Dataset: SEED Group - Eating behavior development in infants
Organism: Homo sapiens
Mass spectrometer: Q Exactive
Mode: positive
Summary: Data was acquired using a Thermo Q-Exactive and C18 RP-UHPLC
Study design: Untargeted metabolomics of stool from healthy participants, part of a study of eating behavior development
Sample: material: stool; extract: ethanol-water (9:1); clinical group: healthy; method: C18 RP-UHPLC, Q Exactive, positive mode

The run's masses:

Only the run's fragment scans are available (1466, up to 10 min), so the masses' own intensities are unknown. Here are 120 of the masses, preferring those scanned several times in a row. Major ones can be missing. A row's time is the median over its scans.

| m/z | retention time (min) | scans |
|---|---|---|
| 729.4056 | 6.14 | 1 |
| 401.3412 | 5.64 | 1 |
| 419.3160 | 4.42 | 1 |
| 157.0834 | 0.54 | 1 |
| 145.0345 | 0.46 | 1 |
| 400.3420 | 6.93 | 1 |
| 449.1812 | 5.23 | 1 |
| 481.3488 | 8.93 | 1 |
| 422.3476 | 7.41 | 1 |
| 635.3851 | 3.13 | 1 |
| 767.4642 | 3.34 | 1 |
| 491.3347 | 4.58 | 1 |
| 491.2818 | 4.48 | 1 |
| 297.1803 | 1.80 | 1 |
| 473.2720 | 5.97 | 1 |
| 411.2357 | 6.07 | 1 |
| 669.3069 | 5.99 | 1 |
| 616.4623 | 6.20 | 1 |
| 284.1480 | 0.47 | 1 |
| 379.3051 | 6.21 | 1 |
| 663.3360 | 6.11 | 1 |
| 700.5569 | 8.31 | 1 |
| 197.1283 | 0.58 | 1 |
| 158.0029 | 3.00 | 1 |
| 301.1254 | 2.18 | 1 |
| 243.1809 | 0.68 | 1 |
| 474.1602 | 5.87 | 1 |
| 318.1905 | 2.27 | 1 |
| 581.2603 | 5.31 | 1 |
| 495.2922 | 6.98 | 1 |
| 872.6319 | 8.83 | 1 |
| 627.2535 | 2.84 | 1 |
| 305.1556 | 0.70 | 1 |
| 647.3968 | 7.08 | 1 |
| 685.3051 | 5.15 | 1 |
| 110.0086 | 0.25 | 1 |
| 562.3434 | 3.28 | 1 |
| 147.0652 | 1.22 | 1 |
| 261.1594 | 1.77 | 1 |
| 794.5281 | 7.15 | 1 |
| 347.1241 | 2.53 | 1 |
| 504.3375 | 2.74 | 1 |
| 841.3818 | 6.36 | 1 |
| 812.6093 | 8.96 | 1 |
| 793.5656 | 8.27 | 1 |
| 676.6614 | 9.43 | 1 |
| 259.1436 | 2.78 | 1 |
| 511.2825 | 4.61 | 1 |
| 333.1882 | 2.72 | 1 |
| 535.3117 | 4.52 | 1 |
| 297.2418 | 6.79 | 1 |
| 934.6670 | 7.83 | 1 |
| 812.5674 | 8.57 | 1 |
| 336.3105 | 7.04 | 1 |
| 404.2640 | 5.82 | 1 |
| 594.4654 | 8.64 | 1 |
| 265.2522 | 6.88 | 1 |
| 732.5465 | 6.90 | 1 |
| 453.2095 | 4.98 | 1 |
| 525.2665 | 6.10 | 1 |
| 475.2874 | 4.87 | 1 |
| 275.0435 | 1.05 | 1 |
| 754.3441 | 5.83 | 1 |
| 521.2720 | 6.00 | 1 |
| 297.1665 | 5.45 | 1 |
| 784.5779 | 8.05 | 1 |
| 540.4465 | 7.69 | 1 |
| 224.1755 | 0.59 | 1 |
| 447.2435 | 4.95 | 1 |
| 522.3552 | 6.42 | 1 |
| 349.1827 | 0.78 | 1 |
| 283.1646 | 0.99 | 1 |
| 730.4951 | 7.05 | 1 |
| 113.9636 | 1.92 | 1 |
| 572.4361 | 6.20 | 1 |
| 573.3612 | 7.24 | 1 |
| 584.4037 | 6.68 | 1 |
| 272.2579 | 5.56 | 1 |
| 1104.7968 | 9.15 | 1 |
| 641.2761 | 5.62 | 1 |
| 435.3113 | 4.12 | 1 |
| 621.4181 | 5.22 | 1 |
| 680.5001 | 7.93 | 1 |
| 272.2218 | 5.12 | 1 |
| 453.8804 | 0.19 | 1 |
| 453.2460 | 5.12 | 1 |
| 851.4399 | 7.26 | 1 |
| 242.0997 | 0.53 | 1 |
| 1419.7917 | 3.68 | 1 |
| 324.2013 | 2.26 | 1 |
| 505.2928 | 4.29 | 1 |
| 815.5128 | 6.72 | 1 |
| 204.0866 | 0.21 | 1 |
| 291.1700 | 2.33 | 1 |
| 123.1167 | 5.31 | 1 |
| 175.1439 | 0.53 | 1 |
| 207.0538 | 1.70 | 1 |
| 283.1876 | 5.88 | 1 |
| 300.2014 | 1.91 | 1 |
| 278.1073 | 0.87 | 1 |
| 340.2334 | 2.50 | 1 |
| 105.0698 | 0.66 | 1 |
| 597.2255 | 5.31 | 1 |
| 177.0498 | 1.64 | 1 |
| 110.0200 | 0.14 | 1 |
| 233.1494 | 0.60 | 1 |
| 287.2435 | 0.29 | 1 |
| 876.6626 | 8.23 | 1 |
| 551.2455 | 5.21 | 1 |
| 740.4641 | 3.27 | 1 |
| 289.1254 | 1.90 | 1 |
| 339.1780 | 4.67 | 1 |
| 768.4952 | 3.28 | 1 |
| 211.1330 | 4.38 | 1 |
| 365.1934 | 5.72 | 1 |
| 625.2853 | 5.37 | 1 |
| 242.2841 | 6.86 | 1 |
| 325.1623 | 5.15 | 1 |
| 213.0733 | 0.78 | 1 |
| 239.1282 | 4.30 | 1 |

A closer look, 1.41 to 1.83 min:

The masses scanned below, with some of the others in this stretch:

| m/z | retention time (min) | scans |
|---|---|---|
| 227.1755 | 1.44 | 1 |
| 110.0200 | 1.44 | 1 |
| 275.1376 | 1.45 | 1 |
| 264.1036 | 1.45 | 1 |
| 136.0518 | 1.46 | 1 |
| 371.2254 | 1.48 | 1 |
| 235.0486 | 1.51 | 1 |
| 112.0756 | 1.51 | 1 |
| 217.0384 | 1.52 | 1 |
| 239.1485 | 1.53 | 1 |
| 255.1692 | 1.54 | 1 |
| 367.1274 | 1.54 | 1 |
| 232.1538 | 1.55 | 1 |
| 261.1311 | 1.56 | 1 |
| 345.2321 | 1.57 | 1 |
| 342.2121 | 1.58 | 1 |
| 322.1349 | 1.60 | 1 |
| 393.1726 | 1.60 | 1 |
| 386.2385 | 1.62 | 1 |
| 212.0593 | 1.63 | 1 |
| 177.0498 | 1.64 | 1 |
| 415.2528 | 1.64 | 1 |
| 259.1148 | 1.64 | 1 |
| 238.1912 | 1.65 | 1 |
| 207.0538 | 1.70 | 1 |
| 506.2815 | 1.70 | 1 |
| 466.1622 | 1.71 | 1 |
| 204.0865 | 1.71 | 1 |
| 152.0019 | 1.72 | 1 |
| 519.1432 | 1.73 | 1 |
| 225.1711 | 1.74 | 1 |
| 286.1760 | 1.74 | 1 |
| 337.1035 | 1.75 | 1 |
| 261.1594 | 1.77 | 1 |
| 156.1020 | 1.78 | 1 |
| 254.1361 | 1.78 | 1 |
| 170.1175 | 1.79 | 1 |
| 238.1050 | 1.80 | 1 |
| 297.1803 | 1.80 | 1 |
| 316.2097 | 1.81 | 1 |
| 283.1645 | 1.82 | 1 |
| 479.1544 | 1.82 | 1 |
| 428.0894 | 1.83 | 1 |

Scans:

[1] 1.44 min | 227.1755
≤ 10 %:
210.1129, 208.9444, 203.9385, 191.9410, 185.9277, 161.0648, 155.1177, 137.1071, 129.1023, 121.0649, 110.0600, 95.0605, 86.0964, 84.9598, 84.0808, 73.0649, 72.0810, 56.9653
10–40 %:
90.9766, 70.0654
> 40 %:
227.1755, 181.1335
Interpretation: Best ion formula, uncertain: C12H23N2O2+.
Annotated peaks: 70.0654 C4H8N+; 72.0810 C4H10N+; 73.0649 C4H9O+; 84.0808 C5H10N+; 86.0964 C5H12N+; 95.0605 C5H7N2+; 110.0600 C6H8NO+; 121.0649 C8H9O+; 129.1023 C6H13N2O+ loss of C6H10O; 137.1071 C8H13N2+ loss of C4H10O2; 155.1177 C8H15N2O+ loss of C4H8O; 181.1335 C10H17N2O+ loss of C2H6O; 227.1755 precursor

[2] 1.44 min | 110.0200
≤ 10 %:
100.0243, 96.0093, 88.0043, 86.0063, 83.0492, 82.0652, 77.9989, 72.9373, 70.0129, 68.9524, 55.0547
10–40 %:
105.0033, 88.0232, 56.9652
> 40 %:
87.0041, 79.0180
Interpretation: Not annotated.

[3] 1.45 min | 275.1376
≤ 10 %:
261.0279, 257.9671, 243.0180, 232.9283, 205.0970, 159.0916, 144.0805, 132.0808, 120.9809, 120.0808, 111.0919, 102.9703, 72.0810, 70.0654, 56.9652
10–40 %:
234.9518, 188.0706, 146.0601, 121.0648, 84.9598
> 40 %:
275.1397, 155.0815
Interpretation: Reads as calcium adduct ion (CaC9H26NO4Na+).

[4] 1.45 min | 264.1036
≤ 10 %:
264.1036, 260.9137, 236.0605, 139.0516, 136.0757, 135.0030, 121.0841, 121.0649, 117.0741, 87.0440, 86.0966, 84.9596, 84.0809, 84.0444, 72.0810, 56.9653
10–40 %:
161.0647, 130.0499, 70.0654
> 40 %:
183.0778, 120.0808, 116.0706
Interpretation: Fragments with one fitting formula: 120.0808 C8H10N+, 87.0440 C4H7O2+, 86.0966 C5H12N+, 70.0654 C4H8N+. Possible markers: 120.0808 (phenylalanine immonium), 70.0654 (proline immonium).

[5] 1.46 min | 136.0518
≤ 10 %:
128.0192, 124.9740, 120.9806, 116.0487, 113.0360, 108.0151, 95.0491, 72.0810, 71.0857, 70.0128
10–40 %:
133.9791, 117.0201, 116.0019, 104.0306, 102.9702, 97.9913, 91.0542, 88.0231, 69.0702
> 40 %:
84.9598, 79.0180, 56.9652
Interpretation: Fragments with one fitting formula: 91.0542 C7H7+, 79.0180 C5H3O+, 72.0810 C4H10N+, 71.0857 C5H11+, 69.0702 C5H9+. Possible markers: 91.0542 (benzyl or tropylium).

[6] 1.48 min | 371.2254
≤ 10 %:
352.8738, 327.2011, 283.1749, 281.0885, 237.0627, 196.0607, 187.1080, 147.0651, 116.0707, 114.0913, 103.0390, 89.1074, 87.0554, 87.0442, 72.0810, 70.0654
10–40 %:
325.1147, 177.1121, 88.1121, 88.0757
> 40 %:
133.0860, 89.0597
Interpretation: Likely Octaethylene glycol, OCCOCCOCCOCCOCCOCCOCCOCCO (C16H34O9, [M+H]+).
Annotated peaks: 87.0442 C4H7O2+; 89.0597 C4H9O2+ (piece *CCOCCO); 103.0390 C4H7O3+; 147.0651 C6H11O4+; 177.1121 C8H17O4+ (piece *CCOCCOCCOCCO); 283.1749 C12H27O7+ (piece *OCCOCCOCCOCCOCCOCCO)
Chance of each structure for C16H34O9 [M+H]+: Octaethylene glycol, OCCOCCOCCOCCOCCOCCOCCOCCO, p=0.82; none of these, p=0.18

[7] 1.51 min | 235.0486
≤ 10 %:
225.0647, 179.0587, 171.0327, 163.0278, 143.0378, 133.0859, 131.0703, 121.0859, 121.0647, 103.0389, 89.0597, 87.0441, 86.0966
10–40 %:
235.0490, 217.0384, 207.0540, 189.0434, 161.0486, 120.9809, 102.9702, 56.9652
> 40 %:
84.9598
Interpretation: Reads as calcium adduct ion (CaC7H15O6+).

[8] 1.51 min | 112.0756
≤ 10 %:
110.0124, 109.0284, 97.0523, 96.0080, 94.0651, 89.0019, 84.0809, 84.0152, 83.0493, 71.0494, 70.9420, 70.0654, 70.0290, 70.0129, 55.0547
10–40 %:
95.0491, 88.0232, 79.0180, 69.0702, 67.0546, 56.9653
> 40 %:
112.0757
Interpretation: Composition C6H10NO+; not identified further.

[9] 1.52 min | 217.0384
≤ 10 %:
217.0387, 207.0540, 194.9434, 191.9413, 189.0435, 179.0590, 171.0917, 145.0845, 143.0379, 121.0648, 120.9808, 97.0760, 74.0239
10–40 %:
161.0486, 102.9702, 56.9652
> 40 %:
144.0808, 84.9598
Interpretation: Fragments with one fitting formula: 97.0760 C5H9N2+.

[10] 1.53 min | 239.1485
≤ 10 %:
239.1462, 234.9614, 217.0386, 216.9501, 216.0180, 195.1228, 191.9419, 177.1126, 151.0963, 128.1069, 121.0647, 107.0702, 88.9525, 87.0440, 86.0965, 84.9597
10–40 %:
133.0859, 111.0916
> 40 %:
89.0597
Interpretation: Likely pentaethylene glycol, OCCOCCOCCOCCOCCO (C10H22O6, [M+H]+).
Annotated peaks: 89.0597 C4H9O2+ (piece *CCOCCO); 121.0647 C8H9O+; 239.1462 precursor
Chance of each structure for C10H22O6 [M+H]+: pentaethylene glycol, OCCOCCOCCOCCOCCO, p=0.83; none of these, p=0.17

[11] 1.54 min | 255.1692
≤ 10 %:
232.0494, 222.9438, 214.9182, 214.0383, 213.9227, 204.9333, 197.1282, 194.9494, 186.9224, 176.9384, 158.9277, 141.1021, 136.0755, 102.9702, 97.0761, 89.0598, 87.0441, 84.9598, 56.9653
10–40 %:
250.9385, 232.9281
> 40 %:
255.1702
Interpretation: Best ion formula, uncertain: C13H23N2O3+. A better scan would help confirm this.

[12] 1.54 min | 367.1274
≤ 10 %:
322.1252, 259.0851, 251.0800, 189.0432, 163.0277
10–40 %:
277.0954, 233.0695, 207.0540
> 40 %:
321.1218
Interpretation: Losses from the precursor: CH2O2 to 321.1218. Formula candidates: C16H25NaO6P+, score 0.12.

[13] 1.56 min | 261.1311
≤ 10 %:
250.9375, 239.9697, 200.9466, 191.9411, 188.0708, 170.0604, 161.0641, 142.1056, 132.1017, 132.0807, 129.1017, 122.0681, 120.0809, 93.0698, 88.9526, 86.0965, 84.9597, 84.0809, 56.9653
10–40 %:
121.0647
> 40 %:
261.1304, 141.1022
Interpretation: Fragments with one fitting formula: 141.1022 C7H13N2O+, 121.0647 C8H9O+, 86.0965 C5H12N+, 84.0809 C5H10N+.

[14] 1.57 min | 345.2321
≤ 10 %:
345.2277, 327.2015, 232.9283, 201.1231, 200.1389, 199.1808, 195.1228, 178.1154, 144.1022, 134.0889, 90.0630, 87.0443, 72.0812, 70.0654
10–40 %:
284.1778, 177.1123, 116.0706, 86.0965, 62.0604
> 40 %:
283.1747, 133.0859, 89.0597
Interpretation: Best ion formula, uncertain: C14H34NO8+. The selected precursor is its M+1 isotope peak.

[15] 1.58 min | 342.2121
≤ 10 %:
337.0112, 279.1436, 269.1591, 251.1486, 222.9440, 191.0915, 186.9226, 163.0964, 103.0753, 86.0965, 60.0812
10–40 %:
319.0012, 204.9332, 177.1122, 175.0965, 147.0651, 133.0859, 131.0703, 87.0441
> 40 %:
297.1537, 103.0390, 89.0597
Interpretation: [M+NH4]+ of C14H28O8; a weak lead is CCOC(=O)COCCOCCOCCOCCOCCO or something close to it.
Annotated peaks: 87.0441 C4H7O2+; 89.0597 C4H9O2+; 103.0390 C4H7O3+; 103.0753 C5H11O2+; 131.0703 C6H11O3+; 147.0651 C6H11O4+; 163.0964 C7H15O4+; 175.0965 C8H15O4+; 177.1122 C8H17O4+; 251.1486 C11H23O6+ loss of C3H9NO2; 269.1591 C11H25O7+ loss of C3H7NO; 279.1436 C12H23O7+; 297.1537 C12H25O8+ loss of C2H7N
Chance of each structure for C14H28O8 [M+NH4]+: CCOC(=O)COCCOCCOCCOCCOCCO, p=0.42; none of these, p=0.58

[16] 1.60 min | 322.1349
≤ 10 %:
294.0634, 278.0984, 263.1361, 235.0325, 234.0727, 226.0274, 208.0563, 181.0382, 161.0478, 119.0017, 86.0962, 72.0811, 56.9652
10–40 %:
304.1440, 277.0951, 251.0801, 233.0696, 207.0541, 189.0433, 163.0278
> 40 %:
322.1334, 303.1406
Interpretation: Fragments with one fitting formula: 86.0962 C5H12N+, 72.0811 C4H10N+.

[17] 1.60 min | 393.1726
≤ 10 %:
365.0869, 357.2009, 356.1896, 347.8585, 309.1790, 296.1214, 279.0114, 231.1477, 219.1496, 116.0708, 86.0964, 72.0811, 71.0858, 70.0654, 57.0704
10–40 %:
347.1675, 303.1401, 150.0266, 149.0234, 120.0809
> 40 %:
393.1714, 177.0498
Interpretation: Losses from the precursor: CH2O2 to 347.1675. Fragments with one fitting formula: 120.0809 C8H10N+, 86.0964 C5H12N+, 72.0811 C4H10N+, 71.0858 C5H11+, 70.0654 C4H8N+, 57.0704 C4H9+. Possible markers: 120.0809 (phenylalanine immonium).

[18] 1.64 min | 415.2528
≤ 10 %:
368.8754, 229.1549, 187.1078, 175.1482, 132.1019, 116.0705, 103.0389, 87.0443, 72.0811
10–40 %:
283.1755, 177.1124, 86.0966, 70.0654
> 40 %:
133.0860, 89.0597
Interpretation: Fragments with one fitting formula: 89.0597 C4H9O2+, 87.0443 C4H7O2+, 86.0966 C5H12N+, 72.0811 C4H10N+, 70.0654 C4H8N+. Possible markers: 89.0597 (polyethylene glycol unit), 70.0654 (proline immonium).

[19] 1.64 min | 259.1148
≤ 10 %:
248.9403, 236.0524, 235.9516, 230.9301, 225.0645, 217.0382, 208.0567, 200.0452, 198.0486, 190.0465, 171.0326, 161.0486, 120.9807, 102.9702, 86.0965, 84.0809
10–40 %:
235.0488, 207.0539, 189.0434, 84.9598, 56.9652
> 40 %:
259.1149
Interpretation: Best ion formula, uncertain: C10H20NaO6+. This ion alone may not settle the call.

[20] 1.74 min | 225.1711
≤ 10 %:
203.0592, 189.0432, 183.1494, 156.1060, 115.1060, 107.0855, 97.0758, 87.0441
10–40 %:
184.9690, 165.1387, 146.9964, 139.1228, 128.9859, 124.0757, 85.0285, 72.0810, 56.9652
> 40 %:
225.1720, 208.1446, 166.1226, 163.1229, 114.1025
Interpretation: Ion C11H21N4O+, likely [M+H]+ of C11H20N4O; structure open.
Annotated peaks: 72.0810 C4H10N+; 97.0758 C5H9N2+; 107.0855 C8H11+; 114.1025 C5H12N3+; 124.0757 C7H10NO+; 139.1228 C8H15N2+ loss of C3H6N2O; 163.1229 C10H15N2+ loss of CH6N2O; 165.1387 C10H17N2+ loss of CH4N2O; 166.1226 C10H16NO+ loss of CH5N3; 183.1494 C10H19N2O+ loss of CH2N2; 208.1446 C11H18N3O+ loss of NH3; 225.1720 precursor

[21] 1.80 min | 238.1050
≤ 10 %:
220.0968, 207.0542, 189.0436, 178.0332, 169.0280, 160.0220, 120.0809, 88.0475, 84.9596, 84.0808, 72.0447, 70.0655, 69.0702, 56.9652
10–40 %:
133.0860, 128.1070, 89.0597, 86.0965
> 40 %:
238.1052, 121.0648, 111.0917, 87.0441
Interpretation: Composition C10H17NNaO4+; not identified further. Class: Carboxylic acids and derivatives. This ion alone may not settle the call.
Annotated peaks: 69.0702 C5H9+; 72.0447 C3H6NO+; 84.0808 C5H10N+; 86.0965 C5H12N+; 87.0441 C4H7O2+; 89.0597 C4H9O2+; 121.0648 C8H9O+; 128.1070 C7H14NO+; 238.1052 precursor

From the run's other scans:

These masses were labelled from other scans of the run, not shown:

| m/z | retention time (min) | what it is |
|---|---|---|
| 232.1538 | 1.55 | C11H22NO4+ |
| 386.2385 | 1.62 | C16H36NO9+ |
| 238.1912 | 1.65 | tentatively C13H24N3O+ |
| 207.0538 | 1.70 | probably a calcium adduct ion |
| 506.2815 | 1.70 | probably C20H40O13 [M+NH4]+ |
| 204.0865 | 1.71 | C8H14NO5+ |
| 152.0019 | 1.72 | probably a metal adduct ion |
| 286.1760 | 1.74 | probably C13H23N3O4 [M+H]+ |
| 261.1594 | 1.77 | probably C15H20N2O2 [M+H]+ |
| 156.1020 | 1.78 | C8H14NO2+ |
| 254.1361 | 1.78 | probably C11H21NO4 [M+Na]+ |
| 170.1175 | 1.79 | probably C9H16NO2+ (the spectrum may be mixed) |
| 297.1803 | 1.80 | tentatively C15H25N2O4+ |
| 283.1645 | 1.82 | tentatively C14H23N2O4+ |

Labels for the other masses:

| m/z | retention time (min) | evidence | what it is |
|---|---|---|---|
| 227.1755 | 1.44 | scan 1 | tentatively C12H23N2O2+ |
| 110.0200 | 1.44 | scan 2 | no label |
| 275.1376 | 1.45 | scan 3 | probably a calcium adduct ion |
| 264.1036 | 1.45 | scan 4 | no label |
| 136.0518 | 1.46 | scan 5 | no label |
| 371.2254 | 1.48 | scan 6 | likely Octaethylene glycol, C16H34O9 [M+H]+, usually a lab contaminant |
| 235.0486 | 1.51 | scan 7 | probably a calcium adduct ion |
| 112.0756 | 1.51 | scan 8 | probably C6H10NO+ |
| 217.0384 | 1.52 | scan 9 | no label |
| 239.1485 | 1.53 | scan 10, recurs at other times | likely pentaethylene glycol, C10H22O6 [M+H]+, usually a lab contaminant (perhaps background, or a peak's tail) |
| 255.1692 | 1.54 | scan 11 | tentatively C13H23N2O3+ |
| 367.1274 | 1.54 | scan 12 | no label |
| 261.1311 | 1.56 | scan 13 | no label |
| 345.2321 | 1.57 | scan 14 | perhaps an isotope peak of C14H34NO8+ |
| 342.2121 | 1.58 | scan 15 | tentatively CCOC(=O)COCCOCCOCCOCCOCCO or an isomer, C14H28O8 [M+NH4]+, usually a lab contaminant |
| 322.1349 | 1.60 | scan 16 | no label |
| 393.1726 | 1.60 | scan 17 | no label |
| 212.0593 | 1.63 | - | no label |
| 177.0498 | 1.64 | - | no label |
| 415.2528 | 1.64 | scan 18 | no label |
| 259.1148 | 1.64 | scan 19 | tentatively C10H20NaO6+ |
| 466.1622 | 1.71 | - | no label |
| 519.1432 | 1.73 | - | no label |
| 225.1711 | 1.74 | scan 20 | probably C11H20N4O [M+H]+ |
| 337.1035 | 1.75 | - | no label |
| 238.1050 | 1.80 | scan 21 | probably C10H17NNaO4+ |
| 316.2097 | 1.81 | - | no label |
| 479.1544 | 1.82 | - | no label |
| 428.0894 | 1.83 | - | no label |